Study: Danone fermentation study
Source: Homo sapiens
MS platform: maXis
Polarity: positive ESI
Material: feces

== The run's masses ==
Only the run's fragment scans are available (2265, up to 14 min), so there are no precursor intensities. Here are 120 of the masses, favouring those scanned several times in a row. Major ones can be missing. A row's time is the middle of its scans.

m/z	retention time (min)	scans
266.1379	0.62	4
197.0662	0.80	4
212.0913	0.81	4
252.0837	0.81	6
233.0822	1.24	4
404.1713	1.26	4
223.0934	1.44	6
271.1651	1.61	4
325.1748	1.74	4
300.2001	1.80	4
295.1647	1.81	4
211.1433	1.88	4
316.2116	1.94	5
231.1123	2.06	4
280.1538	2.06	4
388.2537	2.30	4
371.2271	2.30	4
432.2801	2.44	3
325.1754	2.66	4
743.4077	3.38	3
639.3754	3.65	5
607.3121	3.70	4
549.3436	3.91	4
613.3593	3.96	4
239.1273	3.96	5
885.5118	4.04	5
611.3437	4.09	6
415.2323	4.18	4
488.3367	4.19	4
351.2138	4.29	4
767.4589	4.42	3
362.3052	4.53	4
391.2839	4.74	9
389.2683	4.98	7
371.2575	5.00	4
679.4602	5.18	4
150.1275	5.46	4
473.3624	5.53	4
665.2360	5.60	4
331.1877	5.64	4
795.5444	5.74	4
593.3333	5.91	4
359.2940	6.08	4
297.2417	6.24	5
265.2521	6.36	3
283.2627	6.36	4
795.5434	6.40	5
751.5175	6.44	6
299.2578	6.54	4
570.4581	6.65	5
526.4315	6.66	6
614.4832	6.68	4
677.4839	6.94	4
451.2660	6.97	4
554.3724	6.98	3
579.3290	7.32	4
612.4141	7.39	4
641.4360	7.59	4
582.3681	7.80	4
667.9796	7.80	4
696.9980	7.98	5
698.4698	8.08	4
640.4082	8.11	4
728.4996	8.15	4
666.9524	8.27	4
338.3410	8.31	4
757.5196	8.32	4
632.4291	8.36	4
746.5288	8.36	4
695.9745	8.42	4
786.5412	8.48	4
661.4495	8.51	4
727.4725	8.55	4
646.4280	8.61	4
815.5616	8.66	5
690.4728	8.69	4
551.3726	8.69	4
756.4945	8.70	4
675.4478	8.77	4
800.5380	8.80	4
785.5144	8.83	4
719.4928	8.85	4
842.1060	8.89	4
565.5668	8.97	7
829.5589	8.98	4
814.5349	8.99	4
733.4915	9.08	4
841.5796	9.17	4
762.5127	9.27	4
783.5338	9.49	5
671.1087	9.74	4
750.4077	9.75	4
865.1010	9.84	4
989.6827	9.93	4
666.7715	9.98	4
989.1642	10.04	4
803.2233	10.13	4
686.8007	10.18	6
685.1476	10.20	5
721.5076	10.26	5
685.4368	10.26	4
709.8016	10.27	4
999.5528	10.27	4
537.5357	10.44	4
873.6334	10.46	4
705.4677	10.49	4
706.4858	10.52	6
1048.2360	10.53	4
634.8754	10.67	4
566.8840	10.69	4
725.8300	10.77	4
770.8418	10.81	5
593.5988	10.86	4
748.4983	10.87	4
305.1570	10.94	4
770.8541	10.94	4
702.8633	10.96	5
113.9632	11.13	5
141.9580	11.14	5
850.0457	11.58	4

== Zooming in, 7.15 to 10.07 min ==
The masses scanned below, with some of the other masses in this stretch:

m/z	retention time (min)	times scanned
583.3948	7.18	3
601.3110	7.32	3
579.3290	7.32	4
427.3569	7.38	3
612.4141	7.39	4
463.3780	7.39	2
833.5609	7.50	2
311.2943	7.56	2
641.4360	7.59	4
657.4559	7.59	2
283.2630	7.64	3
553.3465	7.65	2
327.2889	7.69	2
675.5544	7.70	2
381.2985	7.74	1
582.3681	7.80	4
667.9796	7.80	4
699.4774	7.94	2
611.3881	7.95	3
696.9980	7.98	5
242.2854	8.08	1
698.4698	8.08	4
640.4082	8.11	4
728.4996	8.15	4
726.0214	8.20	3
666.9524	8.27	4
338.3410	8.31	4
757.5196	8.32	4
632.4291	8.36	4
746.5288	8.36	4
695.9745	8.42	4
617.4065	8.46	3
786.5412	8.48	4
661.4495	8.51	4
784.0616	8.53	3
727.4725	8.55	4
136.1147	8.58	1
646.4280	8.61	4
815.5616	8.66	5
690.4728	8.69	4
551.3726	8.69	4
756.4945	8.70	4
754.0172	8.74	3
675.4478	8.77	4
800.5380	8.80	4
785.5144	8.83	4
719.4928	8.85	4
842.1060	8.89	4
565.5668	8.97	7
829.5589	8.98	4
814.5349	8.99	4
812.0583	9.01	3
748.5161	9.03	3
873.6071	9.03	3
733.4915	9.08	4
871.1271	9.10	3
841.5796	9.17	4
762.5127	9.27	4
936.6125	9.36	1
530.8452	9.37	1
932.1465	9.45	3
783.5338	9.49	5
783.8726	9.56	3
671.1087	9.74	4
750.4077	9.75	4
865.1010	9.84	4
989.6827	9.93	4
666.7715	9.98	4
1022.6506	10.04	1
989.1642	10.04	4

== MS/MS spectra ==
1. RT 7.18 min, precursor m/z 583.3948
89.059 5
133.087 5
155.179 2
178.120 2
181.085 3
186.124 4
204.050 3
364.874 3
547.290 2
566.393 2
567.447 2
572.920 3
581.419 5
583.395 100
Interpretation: Best ion formula, uncertain: C34H56NaO6+. Another ion of the same compound would help confirm this.

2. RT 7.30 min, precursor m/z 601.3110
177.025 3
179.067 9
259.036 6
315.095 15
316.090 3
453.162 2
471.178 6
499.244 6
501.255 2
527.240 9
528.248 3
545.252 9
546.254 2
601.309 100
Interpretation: Ion C28H51NaO10P+, likely [M+Na]+ of C28H51O10P; structure open. Another ion of the same compound would help confirm this.
Fragment ions: 601.309 C28H51NaO10P+ precursor | 501.255 C23H43NaO8P+ (loss of C5H8O2) | 499.244 C25H40O8P+ | 315.095 C12H21NaO6P+ | 179.067 C8H12NaO3+

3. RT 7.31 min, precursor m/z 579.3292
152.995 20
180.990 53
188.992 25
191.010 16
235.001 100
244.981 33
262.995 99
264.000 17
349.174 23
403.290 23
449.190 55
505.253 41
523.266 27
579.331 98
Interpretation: Comes out with scan 2, and together they fit one molecule, C28H51O10P, as [M+Na]+ there and [M+H]+ here. Without that clue: Neutral losses: C4H8 to 523.266.

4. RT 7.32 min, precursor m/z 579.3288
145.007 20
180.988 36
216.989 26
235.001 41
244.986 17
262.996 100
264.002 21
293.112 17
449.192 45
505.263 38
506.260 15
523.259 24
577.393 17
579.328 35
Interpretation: Elutes with scan 2, and the two masses fit one molecule, C28H51O10P, as [M+Na]+ there and [M+H]+ here. So this ion is probably C28H52O10P+.

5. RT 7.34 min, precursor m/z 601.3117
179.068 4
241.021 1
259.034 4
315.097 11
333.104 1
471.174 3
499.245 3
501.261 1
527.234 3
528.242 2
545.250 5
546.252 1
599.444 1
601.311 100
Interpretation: Ion C28H51NaO10P+, likely [M+Na]+ of C28H51O10P; structure open.
Fragment ions: 601.311 C28H51NaO10P+ precursor | 528.242 C24H42NaO9P+• | 527.234 C24H41NaO9P+ (loss of C4H10O) | 501.261 C25H42O8P+ | 499.245 C25H40O8P+ | 471.174 C20H33NaO9P+ (loss of C8H18O) | 333.104 C12H23NaO7P+ | 259.034 C8H13NaO6P+ | 179.068 C8H12NaO3+

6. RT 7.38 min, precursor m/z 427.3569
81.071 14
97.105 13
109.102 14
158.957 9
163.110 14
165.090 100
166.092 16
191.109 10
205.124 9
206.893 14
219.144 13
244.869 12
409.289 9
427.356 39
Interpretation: Ion C29H47O2+, likely [M+H]+ of C29H46O2; structure open.

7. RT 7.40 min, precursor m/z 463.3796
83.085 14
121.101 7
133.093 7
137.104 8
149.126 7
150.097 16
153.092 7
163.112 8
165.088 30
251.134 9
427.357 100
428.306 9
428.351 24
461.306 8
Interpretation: Best ion formula, uncertain: C29H51O4+. A better scan would help confirm this.
Fragment ions: 427.357 C29H47O2+ (loss of 2 H2O) | 121.101 C9H13+ | 83.085 C6H11+

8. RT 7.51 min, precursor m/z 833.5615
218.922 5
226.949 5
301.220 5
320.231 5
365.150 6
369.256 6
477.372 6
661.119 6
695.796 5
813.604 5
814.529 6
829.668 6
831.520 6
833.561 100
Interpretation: Best ion formula, uncertain: C42H82NaO14+. Another ion of the same compound would help confirm this.

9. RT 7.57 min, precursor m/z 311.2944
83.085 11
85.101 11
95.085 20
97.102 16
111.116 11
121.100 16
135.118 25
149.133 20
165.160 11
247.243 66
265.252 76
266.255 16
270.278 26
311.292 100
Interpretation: The ion is C20H39O2+. A better scan would help confirm this.

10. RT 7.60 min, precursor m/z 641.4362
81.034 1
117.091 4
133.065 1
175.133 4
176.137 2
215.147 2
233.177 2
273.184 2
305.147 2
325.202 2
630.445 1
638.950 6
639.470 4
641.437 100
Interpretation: Small ions: 117.091 C6H13O2+, 81.034 C5H5O+.

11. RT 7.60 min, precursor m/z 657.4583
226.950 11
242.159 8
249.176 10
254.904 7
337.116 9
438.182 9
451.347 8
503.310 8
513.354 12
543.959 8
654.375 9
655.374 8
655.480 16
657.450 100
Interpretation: Best ion formula, uncertain: C34H66NaO10+. Another ion of the same compound would help confirm this.

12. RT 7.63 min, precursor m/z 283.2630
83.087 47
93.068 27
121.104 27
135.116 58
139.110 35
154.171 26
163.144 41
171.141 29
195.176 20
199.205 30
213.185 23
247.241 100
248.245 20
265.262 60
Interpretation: The ion is C18H35O2+. Some main peaks are unassigned, so the spectrum may be mixed.

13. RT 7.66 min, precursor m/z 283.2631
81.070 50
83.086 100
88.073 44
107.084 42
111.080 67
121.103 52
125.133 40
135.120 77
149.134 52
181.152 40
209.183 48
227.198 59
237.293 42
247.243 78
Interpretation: The ion is C18H35O2+. Some main peaks are unassigned, so the spectrum may be mixed.

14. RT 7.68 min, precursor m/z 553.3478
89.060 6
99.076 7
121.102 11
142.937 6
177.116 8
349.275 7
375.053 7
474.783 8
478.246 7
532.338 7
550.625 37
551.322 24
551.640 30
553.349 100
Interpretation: Small ions: 89.060 C4H9O2+. Often a marker: 89.060 (polyethylene glycol unit); isomers are possible.

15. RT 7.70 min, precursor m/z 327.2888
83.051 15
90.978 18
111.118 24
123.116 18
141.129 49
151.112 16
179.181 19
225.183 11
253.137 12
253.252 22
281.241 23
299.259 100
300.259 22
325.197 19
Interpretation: Best ion formula, uncertain: C20H39O3+.

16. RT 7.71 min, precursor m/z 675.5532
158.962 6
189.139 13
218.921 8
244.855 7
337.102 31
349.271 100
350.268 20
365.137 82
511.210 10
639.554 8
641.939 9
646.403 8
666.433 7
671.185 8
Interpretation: Best ion formula, uncertain: C40H76NaO6+. Another ion of the same compound would help confirm this.

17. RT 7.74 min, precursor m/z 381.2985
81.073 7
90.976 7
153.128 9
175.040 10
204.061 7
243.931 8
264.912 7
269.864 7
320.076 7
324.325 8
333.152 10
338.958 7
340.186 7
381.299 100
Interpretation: Best ion formula, uncertain: C21H42NaO4+. Another ion of the same compound would help confirm this.

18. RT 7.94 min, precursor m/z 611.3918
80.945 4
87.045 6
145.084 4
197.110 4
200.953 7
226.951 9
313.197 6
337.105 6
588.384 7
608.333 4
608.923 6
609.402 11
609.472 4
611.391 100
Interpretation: Best ion formula, uncertain: C35H56NaO7+.

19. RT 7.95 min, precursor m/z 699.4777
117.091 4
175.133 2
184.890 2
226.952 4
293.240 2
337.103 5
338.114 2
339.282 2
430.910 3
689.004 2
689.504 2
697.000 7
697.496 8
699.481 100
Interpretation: Best ion formula, uncertain: C40H68NaO8+. Another ion of the same compound would help confirm this.

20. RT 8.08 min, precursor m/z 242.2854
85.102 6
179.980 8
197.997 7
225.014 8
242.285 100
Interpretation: Best ion formula, uncertain: C16H36N+. A better scan would help confirm this.

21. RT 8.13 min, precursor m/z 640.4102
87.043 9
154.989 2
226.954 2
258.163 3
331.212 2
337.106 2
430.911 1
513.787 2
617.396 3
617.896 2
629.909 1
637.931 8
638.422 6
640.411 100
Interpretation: Small ions: 87.043 C4H7O2+.

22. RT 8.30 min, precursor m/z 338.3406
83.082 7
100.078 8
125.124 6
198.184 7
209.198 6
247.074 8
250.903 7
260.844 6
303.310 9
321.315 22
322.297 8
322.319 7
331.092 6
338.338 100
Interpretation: Best ion formula, uncertain: C22H44NO+.

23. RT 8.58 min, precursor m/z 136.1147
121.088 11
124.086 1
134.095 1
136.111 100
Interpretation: Best ion formula, uncertain: C9H14N+.
Fragment ions: 136.111 C9H14N+ precursor | 121.088 C8H11N+•

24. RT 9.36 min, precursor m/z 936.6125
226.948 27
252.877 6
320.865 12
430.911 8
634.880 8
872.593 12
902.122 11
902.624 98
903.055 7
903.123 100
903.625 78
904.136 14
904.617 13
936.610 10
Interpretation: Neutral losses: H2S to 902.624, CH2O2 + H2O to 872.593.

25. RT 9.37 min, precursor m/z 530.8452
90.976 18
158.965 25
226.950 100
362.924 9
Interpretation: Likely inorganic or metal-containing ion.

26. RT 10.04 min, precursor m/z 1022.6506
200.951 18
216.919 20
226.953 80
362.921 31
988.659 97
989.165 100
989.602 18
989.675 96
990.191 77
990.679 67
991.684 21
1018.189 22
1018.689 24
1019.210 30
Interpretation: Neutral losses: H2S to 988.659.

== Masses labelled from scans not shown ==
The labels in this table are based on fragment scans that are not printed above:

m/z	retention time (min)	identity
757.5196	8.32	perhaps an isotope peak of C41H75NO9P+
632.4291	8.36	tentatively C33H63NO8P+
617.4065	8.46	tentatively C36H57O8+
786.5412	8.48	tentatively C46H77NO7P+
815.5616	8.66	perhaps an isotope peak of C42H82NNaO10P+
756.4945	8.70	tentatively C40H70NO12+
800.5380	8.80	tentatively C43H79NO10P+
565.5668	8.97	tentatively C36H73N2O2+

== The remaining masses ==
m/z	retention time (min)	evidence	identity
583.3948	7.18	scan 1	tentatively C34H56NaO6+
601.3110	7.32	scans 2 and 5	probably C28H51O10P [M+Na]+
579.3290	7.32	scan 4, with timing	probably [M+H]+ of the molecule that gives 601.3110 (C28H51O10P)
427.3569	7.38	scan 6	probably C29H46O2 [M+H]+
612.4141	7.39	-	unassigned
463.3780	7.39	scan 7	tentatively C29H51O4+
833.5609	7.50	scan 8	tentatively C42H82NaO14+
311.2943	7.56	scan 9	probably C20H39O2+
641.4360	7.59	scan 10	unassigned
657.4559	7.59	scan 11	tentatively C34H66NaO10+
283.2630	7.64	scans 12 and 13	probably C18H35O2+ (the spectrum may be mixed)
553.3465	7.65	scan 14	unassigned
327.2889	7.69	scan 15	tentatively C20H39O3+
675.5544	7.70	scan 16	tentatively C40H76NaO6+
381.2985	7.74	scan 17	tentatively C21H42NaO4+
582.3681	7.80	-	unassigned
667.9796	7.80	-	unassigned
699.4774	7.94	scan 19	tentatively C40H68NaO8+
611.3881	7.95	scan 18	tentatively C35H56NaO7+
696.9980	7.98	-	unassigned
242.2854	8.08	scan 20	tentatively C16H36N+
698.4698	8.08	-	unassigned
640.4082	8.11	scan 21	unassigned
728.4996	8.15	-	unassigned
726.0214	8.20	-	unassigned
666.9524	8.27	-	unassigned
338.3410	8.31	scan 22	tentatively C22H44NO+
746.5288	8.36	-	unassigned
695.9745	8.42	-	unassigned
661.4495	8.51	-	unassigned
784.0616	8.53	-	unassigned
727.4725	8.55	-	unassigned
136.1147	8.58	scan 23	tentatively C9H14N+
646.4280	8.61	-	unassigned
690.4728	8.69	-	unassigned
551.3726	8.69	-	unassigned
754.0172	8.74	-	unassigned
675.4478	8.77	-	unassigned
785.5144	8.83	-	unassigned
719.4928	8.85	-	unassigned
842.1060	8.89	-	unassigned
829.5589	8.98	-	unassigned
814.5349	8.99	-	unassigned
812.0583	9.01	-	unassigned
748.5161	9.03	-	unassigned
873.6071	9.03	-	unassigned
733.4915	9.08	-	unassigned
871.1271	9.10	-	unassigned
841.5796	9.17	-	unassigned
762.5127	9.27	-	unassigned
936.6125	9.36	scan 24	unassigned
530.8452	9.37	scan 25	probably an inorganic or metal-containing ion
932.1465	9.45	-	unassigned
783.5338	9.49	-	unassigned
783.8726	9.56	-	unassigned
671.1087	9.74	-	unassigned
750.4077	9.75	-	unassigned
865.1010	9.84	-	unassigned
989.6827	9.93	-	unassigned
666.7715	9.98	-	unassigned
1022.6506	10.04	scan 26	unassigned
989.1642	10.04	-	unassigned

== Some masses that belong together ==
- At 7.32 min, 2 masses probably come from one molecule, C28H51O10P: 601.3110 [M+Na]+ and 579.3290 [M+H]+.